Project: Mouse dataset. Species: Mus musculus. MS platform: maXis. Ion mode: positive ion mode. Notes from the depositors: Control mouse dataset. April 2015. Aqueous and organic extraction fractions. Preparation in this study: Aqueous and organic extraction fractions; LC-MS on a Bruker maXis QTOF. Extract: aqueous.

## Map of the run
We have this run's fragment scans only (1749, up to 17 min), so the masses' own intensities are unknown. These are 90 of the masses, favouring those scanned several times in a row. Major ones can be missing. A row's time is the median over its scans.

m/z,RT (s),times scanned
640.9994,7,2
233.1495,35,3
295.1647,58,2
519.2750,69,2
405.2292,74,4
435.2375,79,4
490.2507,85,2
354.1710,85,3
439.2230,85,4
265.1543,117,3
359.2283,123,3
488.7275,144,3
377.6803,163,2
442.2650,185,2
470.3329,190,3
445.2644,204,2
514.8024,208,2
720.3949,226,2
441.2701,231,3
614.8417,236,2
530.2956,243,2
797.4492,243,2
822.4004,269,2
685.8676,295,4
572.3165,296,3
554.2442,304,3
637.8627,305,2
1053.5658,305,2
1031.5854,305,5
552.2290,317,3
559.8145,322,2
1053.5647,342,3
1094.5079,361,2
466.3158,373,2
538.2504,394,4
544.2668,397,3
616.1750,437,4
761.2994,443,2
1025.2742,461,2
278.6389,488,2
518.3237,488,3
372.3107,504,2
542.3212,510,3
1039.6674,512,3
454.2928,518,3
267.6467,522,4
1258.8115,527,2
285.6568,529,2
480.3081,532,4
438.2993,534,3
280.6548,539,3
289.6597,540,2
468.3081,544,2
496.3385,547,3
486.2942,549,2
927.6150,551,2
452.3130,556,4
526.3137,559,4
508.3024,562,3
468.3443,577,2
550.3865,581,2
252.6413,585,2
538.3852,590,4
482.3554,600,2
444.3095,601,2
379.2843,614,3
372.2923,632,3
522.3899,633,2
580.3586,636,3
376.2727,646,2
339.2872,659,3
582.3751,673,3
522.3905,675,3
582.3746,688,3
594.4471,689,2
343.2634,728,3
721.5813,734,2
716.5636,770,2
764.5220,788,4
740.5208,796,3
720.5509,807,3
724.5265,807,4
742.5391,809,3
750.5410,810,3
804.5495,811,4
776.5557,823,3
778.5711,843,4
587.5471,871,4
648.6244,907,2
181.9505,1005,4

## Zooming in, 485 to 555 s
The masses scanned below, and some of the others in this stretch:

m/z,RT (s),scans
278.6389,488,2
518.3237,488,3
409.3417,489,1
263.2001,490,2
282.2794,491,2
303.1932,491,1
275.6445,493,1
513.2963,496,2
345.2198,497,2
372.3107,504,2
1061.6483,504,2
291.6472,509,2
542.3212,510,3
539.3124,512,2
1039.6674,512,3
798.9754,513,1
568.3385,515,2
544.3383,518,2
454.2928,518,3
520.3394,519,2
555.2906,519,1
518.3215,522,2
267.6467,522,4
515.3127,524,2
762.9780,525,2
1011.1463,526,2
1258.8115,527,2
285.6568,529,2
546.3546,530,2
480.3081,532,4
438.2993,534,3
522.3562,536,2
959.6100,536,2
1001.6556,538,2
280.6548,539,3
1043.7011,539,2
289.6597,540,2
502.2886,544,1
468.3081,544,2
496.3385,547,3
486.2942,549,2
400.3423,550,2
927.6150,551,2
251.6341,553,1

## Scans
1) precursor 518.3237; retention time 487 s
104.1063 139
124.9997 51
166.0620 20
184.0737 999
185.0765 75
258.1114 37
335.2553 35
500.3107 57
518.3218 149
[M+H]+ of LPC 18:3, C26H48NO7P (rule-based lipid annotation). Double-bond position and branching are not determined.
Annotated peaks:
- 518.3218 precursor
- 500.3107 C26H47NO6P+ (loss of H2O)
- 184.0737 C5H15NO4P+
- 124.9997 C2H6O4P+
- 104.1063 C5H14NO+

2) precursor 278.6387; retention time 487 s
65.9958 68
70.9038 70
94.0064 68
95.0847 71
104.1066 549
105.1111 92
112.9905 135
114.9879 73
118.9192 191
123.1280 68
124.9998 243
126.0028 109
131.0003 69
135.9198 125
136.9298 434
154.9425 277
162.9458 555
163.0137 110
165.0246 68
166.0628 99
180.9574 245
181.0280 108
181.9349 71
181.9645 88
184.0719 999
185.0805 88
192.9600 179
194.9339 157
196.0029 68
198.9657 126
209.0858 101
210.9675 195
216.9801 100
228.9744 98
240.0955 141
No confident formula. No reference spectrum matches.

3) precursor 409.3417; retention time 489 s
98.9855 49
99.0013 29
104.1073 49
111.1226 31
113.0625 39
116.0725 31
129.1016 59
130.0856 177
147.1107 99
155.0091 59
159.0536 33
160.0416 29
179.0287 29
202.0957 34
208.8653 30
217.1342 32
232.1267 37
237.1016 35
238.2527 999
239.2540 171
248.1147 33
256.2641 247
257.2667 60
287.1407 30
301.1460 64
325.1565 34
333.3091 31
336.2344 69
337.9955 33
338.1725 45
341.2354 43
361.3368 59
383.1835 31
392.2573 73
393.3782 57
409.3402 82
Ion formula probably C24H45N2O3+.
Annotated peaks:
- 409.3402 precursor
- 256.2641 C16H34NO+
- 238.2527 C16H32N+
- 130.0856 C6H12NO2+
- 104.1073 C5H14NO+

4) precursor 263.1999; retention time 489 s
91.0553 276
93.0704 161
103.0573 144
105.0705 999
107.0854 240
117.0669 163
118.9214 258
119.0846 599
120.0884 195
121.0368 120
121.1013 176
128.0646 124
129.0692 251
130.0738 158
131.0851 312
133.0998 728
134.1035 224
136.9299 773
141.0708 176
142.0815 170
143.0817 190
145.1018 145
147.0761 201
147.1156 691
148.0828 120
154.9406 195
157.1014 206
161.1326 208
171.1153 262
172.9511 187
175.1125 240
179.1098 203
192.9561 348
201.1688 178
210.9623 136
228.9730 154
The ion is C17H27O2+. Much of the strong signal is not assigned to this ion.

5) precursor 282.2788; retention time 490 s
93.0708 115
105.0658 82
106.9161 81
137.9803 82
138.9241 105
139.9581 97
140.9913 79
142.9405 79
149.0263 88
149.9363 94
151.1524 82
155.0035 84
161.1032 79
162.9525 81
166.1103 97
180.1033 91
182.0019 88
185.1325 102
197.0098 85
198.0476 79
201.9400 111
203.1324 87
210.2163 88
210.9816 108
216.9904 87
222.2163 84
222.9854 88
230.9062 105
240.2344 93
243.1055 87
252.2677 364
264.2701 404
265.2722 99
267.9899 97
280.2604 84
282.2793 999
The ion is C18H36NO+.

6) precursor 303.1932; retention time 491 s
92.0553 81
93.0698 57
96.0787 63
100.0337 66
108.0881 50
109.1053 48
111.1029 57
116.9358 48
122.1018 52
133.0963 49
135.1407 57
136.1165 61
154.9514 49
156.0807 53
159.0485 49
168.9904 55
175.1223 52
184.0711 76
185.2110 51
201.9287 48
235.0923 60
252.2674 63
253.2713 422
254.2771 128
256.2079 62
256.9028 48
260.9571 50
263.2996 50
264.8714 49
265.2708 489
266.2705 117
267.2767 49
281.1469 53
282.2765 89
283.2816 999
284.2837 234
Fragments with one fitting formula: 93.0698 C7H9+. No confident formula. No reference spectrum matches.

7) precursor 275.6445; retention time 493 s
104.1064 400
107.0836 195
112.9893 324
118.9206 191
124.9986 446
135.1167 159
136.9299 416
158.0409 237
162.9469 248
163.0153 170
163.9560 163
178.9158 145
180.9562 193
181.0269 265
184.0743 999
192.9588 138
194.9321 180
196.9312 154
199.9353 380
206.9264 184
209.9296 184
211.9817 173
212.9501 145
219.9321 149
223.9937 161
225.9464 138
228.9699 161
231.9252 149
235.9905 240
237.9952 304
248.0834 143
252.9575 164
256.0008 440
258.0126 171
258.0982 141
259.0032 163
No confident formula. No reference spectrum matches.

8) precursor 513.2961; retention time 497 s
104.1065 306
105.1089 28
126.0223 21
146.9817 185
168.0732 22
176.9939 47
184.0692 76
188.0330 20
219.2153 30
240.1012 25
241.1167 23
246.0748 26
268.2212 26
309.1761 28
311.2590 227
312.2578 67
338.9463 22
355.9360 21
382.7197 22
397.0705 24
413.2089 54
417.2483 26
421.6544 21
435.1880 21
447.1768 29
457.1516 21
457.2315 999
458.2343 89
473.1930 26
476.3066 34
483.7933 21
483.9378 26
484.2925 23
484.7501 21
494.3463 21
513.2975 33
Losses from the precursor: C4H8 to 457.2315. Fragments with one fitting formula: 104.1065 C5H14NO+. No confident formula. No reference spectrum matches.

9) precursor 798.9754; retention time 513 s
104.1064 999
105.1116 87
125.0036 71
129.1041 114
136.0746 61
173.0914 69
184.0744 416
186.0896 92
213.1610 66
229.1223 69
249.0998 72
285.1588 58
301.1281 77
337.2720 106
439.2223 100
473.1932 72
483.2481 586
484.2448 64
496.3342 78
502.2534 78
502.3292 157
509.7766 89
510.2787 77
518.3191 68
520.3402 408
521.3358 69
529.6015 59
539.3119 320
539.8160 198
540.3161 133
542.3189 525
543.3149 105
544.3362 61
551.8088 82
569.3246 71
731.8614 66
Fragments with one fitting formula: 173.0914 C7H13N2O3+, 104.1064 C5H14NO+. No confident formula. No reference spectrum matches.

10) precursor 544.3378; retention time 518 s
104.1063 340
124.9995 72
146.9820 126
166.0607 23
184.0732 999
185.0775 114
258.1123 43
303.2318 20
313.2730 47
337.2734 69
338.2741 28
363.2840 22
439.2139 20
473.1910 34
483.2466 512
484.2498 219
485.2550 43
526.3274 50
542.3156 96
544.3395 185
Likely the lipid LPC 20:4 (C28H50NO7P, [M+H]+).
Annotated peaks:
- 544.3395 precursor
- 526.3274 C28H49NO6P+ (loss of H2O)
- 337.2734 C21H37O3+
- 313.2730 C19H37O3+
- 258.1123 C15H16NO3+
- 184.0732 C5H15NO4P+
- 124.9995 C2H6O4P+
- 104.1063 C5H14NO+

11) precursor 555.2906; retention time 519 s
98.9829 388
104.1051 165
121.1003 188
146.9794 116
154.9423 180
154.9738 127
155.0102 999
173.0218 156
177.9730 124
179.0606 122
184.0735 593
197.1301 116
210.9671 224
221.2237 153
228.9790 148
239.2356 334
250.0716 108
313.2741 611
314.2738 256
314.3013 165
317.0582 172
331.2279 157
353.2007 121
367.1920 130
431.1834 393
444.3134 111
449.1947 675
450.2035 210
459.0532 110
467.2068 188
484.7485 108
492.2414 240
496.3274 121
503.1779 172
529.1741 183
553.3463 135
Fragments with one fitting formula: 121.1003 C9H13+. No confident formula. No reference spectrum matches.

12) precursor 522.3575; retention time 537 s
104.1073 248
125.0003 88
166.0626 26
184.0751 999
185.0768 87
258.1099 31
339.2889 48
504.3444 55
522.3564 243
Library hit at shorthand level: LPC 18:1 | C26H52NO7P | [M+H]+. Double-bond position and branching are not determined.
Annotated peaks:
- 522.3564 precursor
- 504.3444 C26H51NO6P+ (loss of H2O)
- 339.2889 C21H39O3+
- 258.1099 C8H21NO6P+
- 184.0751 C12H10NO+
- 166.0626 C5H13NO3P+
- 125.0003 C2H6O4P+
- 104.1073 C5H14NO+

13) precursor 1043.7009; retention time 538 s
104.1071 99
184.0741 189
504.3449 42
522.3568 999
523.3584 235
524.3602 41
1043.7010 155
Comes out with scan 12, and the two masses fit one molecule, C26H52NO7P, as [M+H]+ there and [2M+H]+ here. So this ion is probably C52H105N2O14P2+.

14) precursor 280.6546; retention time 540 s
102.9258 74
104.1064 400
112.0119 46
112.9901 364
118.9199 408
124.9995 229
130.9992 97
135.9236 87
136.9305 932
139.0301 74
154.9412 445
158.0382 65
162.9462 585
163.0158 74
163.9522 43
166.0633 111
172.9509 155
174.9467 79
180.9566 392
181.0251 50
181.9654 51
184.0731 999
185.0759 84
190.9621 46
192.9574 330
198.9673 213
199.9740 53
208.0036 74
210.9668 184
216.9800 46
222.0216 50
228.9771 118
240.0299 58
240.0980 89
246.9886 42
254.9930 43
Reads as inorganic or metal-containing ion.

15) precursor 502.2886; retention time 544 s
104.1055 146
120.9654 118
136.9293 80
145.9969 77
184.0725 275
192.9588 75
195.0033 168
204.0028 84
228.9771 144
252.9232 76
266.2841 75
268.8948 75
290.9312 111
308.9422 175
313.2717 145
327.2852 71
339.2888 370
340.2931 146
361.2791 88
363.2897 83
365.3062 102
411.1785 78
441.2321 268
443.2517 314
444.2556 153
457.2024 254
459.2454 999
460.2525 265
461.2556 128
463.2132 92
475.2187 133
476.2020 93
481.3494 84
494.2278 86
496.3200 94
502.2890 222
Likely the lipid LPE 18:1 (C23H46NO7P, [M+Na]+).
Annotated peaks:
- 502.2890 precursor
- 459.2454 C21H41NaO7P+ (loss of C2H5N)
- 443.2517 C21H41NaO6P+ (loss of C2H5NO)
- 339.2888 C21H39O3+
- 313.2717 C19H37O3+
- 266.2841 C18H36N+
- 204.0028 C4H8NNaO5P+
- 195.0033 C3H9NaO6P+
- 145.9969 C2H6NNaO3P+

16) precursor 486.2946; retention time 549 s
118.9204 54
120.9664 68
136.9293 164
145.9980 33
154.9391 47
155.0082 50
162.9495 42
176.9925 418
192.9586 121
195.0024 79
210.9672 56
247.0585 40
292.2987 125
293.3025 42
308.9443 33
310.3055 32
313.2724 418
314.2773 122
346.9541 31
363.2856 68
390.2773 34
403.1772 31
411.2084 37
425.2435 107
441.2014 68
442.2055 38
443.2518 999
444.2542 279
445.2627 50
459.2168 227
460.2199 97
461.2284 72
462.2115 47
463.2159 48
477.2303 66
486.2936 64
Likely the lipid LPE O-18:2 (C23H46NO6P, [M+Na]+).
Annotated peaks:
- 486.2936 precursor
- 443.2518 C21H41NaO6P+ (loss of C2H5N)
- 425.2435 C21H39NaO5P+ (loss of C2H7NO)
- 363.2856 C21H40NaO3+
- 313.2724 C19H37O3+
- 195.0024 C3H9NaO6P+
- 176.9925 C3H7NaO5P+

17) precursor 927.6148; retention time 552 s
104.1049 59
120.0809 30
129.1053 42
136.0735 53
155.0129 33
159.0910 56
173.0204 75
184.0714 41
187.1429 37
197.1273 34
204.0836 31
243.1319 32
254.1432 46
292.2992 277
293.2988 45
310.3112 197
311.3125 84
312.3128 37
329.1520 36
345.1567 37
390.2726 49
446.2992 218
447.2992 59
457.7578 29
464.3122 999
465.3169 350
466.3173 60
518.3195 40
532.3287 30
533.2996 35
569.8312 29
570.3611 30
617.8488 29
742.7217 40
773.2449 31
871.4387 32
Appears at about the same time as scan 16, and together they fit one molecule, C23H46NO6P, as [M+Na]+ there and [2M+H]+ here. The ion is then C46H93N2O12P2+.
Annotated peaks:
- 446.2992 C23H45NO5P+
- 310.3112 C20H40NO+
- 292.2992 C20H38N+
- 173.0204 C3H10O6P+
- 159.0910 C10H11N2+

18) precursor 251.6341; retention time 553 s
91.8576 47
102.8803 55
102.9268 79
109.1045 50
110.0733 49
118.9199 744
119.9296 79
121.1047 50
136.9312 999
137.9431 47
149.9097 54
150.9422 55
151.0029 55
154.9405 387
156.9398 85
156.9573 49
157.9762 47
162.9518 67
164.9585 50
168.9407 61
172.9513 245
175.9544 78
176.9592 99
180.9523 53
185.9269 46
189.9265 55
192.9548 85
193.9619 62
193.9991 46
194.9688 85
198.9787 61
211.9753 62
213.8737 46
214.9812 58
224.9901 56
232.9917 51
Reads as inorganic or metal-containing ion. This scan alone may not settle the call.

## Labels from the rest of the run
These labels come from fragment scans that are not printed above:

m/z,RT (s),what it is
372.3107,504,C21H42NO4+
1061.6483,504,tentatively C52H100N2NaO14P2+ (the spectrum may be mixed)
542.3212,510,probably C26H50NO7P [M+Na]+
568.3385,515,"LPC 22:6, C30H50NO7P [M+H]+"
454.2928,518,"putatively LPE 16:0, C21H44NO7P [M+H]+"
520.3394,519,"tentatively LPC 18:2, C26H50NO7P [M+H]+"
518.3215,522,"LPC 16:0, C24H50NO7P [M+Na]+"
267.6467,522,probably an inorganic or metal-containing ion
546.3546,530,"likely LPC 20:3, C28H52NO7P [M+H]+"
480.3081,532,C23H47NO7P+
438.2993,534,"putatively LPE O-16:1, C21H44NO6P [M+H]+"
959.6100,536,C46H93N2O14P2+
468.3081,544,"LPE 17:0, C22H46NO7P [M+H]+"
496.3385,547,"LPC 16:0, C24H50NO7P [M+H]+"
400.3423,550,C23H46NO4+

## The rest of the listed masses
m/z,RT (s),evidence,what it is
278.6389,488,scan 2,unknown
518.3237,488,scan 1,"LPC 18:3, C26H48NO7P [M+H]+"
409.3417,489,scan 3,tentatively C24H45N2O3+
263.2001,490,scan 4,probably C17H27O2+ (the spectrum may be mixed)
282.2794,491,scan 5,probably C18H36NO+
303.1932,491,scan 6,unknown
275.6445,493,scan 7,unknown
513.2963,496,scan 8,unknown
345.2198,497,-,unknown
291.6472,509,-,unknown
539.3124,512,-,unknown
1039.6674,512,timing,probably [2M+H]+ of the molecule that gives 542.3212 (C26H50NO7P)
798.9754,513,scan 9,unknown
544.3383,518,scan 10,"likely LPC 20:4, C28H50NO7P [M+H]+"
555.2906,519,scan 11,unknown
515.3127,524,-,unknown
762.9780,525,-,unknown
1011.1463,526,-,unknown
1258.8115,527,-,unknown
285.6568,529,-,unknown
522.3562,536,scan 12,"putatively LPC 18:1, C26H52NO7P [M+H]+"
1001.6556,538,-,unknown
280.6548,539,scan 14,probably an inorganic or metal-containing ion
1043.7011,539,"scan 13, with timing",probably [2M+H]+ of the molecule that gives 522.3562 (putatively LPC 18:1)
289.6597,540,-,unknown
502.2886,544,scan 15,"likely LPE 18:1, C23H46NO7P [M+Na]+"
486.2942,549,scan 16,"likely LPE O-18:2, C23H46NO6P [M+Na]+"
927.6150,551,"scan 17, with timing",probably [2M+H]+ of the molecule that gives 486.2942 (likely LPE O-18:2)
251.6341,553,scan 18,probably an inorganic or metal-containing ion

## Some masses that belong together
- At 510 s, 2 masses probably come from one molecule, C26H50NO7P: 542.3212 [M+Na]+ and 1039.6674 [2M+H]+.
- At 536 s, 2 masses probably come from one molecule, putatively LPC 18:1 (C26H52NO7P): 522.3562 [M+H]+ and 1043.7011 [2M+H]+.
- At 549 s, 2 masses probably come from one molecule, likely LPE O-18:2 (C23H46NO6P): 486.2942 [M+Na]+ and 927.6150 [2M+H]+.